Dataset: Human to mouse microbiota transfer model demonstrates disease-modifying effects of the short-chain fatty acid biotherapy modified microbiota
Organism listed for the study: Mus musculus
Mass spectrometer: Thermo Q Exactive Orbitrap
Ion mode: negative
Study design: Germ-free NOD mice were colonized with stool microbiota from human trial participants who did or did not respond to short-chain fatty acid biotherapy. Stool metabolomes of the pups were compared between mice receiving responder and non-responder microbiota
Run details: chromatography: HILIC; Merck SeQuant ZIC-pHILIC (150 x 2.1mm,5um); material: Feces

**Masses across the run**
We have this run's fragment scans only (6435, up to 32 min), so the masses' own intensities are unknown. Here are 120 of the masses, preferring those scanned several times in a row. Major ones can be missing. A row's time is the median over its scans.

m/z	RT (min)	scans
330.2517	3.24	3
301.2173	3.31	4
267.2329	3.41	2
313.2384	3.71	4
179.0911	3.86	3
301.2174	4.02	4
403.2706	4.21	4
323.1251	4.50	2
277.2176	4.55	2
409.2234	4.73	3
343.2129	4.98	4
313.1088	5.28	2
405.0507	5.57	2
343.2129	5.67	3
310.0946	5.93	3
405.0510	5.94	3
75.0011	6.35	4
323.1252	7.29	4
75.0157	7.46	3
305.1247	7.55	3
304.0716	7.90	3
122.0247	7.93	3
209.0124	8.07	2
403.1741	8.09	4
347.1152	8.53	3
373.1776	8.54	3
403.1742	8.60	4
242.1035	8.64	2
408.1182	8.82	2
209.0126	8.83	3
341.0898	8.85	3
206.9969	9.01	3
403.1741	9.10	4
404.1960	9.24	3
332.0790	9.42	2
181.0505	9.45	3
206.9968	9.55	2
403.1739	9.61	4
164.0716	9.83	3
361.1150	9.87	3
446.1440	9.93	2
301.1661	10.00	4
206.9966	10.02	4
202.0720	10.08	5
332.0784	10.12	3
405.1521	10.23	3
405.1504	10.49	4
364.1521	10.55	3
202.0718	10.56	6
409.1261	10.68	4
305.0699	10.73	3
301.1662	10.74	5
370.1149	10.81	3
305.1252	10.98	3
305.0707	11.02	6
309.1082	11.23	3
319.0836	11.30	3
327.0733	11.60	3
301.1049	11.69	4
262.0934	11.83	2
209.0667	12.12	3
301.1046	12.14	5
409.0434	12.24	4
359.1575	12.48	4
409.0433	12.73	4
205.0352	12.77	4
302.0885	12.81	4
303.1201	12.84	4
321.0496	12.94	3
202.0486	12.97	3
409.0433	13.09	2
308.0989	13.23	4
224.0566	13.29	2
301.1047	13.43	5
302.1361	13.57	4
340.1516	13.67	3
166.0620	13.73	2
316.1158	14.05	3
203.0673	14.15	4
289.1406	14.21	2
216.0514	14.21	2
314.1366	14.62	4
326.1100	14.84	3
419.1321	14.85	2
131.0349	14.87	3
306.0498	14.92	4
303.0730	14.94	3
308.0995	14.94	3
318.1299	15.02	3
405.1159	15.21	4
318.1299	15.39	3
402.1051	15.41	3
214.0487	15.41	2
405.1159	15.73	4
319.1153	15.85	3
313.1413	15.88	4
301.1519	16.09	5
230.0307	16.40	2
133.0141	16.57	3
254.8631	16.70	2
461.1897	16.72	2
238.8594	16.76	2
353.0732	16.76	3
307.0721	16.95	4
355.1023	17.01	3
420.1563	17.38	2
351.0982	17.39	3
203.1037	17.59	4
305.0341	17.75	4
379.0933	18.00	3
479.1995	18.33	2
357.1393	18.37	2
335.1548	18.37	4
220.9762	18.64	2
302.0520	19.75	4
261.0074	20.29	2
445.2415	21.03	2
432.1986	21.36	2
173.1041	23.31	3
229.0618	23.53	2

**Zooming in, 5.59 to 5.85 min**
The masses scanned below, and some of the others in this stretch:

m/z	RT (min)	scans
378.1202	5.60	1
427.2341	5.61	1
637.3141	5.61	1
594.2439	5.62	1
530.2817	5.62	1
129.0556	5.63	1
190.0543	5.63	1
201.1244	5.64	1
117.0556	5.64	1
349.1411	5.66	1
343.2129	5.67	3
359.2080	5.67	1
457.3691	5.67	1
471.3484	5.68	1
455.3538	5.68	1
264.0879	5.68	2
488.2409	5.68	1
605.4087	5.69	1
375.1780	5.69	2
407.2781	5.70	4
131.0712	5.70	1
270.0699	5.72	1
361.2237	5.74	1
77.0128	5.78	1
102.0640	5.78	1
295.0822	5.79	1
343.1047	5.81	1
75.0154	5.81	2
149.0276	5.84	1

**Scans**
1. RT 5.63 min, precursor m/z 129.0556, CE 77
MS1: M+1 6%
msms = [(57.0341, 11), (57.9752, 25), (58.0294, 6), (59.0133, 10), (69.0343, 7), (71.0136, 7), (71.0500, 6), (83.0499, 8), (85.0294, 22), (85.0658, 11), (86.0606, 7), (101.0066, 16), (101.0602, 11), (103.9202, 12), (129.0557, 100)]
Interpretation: The ion is C6H9O3-.

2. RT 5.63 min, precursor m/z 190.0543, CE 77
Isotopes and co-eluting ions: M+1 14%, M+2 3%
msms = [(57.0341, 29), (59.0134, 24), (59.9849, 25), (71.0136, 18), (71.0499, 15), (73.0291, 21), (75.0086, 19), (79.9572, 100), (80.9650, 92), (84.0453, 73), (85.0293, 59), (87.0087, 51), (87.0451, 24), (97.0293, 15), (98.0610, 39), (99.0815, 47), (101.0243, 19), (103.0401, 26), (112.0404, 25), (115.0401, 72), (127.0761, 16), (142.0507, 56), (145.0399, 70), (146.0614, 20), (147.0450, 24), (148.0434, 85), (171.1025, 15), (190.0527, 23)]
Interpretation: The ion is C7H12NO3S-.

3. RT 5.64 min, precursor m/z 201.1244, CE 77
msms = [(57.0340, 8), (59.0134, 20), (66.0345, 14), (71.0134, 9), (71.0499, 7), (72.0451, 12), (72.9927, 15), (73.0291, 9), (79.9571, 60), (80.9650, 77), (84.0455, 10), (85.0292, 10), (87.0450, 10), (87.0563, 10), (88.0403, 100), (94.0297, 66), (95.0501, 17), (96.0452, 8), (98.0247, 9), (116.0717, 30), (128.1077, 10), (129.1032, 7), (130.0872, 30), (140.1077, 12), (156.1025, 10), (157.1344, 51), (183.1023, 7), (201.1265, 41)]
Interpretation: Assigned product ions: 157.1344 C8H17N2O-, 116.0717 C5H10NO2-, 94.0297 C5H4NO-, 88.0403 C3H6NO2-. Ion C9H17N2O3-, likely [M-H]- of C9H18N2O3; structure open. Class: Carboxylic acids and derivatives.

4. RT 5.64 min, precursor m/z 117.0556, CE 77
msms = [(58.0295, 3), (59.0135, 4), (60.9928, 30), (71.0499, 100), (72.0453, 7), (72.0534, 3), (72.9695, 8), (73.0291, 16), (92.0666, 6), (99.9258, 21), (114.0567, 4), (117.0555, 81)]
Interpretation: Assigned product ions: 73.0291 C3H5O2-, 71.0499 C4H7O-, 60.9928 CHO3-. The ion is C5H9O3-. Class: Fatty Acyls.

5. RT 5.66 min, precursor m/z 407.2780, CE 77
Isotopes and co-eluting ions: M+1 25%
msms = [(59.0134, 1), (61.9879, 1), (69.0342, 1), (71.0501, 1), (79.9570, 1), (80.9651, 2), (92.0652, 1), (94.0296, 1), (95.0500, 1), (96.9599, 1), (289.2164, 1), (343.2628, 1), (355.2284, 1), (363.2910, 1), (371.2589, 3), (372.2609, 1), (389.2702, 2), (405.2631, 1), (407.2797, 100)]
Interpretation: Assigned ions: 389.2702 C24H37O4-, 371.2589 C24H35O3-. The ion is C24H39O5-. Class: Steroids and steroid derivatives.

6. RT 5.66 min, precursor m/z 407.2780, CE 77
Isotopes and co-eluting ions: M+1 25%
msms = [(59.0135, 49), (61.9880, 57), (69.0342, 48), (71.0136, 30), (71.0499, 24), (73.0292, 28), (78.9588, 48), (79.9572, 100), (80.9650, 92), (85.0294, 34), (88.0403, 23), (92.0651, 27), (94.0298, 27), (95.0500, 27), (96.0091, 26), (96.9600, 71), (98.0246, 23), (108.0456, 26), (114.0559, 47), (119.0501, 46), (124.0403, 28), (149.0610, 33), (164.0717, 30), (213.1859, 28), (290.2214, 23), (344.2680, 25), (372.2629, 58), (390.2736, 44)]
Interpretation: The ion is C24H39O5-. A better scan would help confirm this. Much of the strong signal is not assigned to this ion.

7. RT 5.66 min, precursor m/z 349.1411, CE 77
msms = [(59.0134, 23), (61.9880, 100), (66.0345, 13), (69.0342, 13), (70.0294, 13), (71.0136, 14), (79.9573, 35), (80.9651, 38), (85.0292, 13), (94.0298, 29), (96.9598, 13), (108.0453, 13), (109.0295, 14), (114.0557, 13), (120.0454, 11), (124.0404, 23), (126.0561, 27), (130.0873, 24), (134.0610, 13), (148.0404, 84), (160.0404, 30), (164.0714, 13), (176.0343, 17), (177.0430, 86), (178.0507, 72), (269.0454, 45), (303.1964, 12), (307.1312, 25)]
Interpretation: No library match. Candidate ion formulas, none certain: C17H21N2O6- 0.14. Low-mass fragments fit 130.0873 C6H12NO2-, 126.0561 C6H8NO2-, 124.0404 C6H6NO2-, 94.0298 C5H4NO-, 59.0134 C2H3O2-. The spectrum may be mixed.

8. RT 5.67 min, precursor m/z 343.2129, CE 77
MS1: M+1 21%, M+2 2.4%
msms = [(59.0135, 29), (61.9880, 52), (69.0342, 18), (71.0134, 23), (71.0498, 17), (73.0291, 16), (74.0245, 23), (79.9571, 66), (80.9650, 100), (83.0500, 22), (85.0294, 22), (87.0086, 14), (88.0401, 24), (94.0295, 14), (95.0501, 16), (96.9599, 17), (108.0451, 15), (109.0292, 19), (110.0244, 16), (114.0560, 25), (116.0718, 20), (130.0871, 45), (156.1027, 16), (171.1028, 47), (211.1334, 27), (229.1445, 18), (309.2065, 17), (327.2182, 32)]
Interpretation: The ion is C18H31O6-. Much of the strong signal is not assigned to this ion.

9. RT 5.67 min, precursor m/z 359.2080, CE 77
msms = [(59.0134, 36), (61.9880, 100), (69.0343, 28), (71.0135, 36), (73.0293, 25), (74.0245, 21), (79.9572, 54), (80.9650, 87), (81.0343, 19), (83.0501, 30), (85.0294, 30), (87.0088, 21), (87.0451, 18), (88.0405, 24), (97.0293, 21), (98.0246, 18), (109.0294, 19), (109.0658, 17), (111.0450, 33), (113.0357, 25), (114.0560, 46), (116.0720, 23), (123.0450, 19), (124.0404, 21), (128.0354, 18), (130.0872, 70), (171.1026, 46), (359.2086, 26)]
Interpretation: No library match. No formula scored well. Low-mass fragments fit 171.1026 C9H15O3-, 130.0872 C6H12NO2-, 114.0560 C5H8NO2-, 71.0135 C3H3O2-, 59.0134 C2H3O2-. The spectrum may be mixed.

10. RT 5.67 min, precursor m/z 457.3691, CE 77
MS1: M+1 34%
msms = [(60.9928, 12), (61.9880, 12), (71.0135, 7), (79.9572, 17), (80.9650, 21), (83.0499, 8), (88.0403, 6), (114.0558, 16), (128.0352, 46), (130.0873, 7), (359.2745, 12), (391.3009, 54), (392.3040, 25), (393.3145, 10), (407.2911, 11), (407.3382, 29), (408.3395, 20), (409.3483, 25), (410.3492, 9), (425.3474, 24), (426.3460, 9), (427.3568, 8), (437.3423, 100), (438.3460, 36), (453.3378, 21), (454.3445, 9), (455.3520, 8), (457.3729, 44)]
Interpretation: The ion is C30H49O3-.

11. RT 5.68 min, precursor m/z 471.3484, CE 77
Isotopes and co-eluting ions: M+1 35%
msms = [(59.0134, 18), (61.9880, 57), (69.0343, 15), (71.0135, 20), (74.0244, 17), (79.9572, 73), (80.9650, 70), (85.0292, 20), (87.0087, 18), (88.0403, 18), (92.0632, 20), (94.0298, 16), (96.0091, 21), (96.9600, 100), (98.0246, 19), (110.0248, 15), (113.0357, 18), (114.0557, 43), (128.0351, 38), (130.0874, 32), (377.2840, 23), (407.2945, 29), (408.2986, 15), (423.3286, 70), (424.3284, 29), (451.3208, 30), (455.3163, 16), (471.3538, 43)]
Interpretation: Best ion formula, uncertain: C30H47O4-. Much of the strong signal is not assigned to this ion.

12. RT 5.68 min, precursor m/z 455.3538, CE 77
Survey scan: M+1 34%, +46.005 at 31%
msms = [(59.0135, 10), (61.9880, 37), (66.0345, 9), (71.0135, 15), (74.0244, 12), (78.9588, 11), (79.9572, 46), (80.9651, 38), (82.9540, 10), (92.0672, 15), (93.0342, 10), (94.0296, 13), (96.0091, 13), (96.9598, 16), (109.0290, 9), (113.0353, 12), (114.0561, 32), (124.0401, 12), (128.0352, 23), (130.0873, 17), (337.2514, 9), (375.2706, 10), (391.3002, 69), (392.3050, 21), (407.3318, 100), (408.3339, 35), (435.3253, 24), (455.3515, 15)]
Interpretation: Fragment formulas: 407.3318 C29H43O-, 391.3002 C28H39O-, 109.0290 C6H5O2-, 93.0342 C6H5O-, 71.0135 C3H3O2-, 59.0135 C2H3O2-. The ion is C30H47O3-. Much of the strong signal is not assigned to this ion.

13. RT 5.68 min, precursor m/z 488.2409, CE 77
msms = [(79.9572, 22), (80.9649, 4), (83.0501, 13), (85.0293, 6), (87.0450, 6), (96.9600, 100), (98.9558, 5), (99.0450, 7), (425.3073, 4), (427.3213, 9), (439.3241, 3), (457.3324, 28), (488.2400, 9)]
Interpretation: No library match. No formula scored well. Low-mass fragments fit 99.0450 C5H7O2-, 87.0450 C4H7O2-, 85.0293 C4H5O2-, 83.0501 C5H7O-. The spectrum may be mixed.

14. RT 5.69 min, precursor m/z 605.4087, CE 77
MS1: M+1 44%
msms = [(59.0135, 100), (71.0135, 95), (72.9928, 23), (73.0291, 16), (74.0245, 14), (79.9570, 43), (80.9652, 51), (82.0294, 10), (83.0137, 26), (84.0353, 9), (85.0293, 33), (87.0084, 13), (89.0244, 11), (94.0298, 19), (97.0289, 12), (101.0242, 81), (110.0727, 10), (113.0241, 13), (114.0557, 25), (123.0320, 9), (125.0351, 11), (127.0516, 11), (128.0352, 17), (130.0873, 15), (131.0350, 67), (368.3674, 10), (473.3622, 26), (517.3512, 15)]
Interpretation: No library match. No formula scored well. Low-mass fragments fit 131.0350 C5H7O4-, 101.0242 C4H5O3-, 85.0293 C4H5O2-, 71.0135 C3H3O2-, 59.0135 C2H3O2-.

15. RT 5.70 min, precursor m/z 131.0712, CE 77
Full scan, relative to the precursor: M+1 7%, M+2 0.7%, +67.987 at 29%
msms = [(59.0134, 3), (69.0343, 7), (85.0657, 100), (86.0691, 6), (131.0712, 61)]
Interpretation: The ion is C6H11O3-.

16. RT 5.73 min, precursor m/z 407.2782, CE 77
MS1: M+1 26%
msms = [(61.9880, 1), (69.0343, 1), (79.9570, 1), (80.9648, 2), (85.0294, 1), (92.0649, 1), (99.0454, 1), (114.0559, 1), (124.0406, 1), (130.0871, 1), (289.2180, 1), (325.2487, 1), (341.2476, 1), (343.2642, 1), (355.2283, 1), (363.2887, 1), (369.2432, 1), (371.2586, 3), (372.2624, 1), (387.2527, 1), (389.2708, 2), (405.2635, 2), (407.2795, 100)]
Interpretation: Assigned ions: 371.2586 C24H35O3-, 363.2887 C23H39O3-, 355.2283 C23H31O3-, 343.2642 C23H35O2-, 289.2180 C19H29O2-, 69.0343 C4H5O-. The ion is C24H39O5-.

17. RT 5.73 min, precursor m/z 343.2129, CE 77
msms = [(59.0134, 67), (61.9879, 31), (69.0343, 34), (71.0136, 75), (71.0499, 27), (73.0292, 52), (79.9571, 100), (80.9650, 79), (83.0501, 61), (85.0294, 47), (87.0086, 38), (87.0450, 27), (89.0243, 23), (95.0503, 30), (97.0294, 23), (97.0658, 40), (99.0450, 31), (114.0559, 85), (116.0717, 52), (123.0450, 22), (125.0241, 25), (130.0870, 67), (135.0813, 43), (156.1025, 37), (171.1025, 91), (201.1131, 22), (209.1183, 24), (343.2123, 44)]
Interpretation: The ion is C18H31O6-. The spectrum may be mixed.

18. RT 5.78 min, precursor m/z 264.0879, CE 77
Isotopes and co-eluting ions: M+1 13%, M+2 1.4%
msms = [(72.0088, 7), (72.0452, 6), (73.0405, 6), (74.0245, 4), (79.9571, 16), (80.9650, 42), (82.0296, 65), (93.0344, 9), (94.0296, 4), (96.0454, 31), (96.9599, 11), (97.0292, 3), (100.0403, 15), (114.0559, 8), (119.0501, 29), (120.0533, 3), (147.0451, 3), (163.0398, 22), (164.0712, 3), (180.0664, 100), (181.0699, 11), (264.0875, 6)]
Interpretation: Ion C13H14NO5-, likely [M-H]- of C13H15NO5; structure open. Class: Carboxylic acids and derivatives.
Possible structures for C13H15NO5 [M-H]- (probability): O=CCCC(=O)NC(Cc1ccc(O)cc1)C(=O)O (in silico) 0.12; not listed 0.88

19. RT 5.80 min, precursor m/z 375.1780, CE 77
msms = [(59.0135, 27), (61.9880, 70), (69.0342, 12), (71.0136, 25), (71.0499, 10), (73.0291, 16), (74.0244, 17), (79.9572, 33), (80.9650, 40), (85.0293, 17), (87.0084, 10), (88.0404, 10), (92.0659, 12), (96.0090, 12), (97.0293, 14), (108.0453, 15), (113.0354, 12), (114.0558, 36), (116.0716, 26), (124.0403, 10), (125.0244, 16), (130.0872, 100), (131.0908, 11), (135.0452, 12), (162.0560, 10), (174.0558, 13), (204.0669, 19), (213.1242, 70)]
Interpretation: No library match. Candidate ion formulas, none certain: C17H31N2O3S2- 0.80; C16H27N2O8- 0.08. Under C17H31N2O3S2-: assigned ions: 213.1242 C10H17N2O3-, 130.0872 C6H12NO2-. The spectrum may be mixed.

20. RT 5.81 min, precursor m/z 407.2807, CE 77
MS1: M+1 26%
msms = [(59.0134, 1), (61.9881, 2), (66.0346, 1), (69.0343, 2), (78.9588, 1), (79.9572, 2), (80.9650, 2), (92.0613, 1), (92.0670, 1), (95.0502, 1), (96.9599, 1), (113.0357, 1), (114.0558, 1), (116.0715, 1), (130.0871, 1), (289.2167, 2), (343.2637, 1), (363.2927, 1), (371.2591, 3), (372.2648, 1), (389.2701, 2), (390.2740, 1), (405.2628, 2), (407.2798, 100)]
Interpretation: The ion is C24H39O5-.

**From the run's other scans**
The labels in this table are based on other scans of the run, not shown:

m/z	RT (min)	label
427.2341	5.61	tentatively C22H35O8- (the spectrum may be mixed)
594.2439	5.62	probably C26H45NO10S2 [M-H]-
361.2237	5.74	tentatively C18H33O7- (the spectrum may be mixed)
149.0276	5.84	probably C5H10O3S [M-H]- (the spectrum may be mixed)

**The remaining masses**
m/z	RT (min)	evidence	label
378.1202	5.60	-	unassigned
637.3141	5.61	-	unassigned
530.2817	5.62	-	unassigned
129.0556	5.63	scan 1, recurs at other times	C6H9O3- (perhaps background, or a peak's tail)
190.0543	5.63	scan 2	C7H12NO3S-
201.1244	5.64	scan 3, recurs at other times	probably C9H18N2O3 [M-H]- (perhaps background, or a peak's tail)
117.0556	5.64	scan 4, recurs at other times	C5H9O3- (perhaps background, or a peak's tail)
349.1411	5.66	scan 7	unassigned
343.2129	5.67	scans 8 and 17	probably C18H31O6- (the spectrum may be mixed)
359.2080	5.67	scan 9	unassigned
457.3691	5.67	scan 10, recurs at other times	probably C30H49O3- (perhaps background, or a peak's tail)
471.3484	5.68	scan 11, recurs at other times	tentatively C30H47O4- (the spectrum may be mixed) (perhaps background, or a peak's tail)
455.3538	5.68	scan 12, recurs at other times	probably C30H47O3- (the spectrum may be mixed) (perhaps background, or a peak's tail)
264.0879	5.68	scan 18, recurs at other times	probably C13H15NO5 [M-H]- (perhaps background, or a peak's tail)
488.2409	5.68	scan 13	unassigned
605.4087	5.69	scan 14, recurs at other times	unassigned (perhaps background, or a peak's tail)
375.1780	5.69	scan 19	unassigned
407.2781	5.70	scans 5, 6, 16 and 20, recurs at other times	C24H39O5- (perhaps background, or a peak's tail)
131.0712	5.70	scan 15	C6H11O3-
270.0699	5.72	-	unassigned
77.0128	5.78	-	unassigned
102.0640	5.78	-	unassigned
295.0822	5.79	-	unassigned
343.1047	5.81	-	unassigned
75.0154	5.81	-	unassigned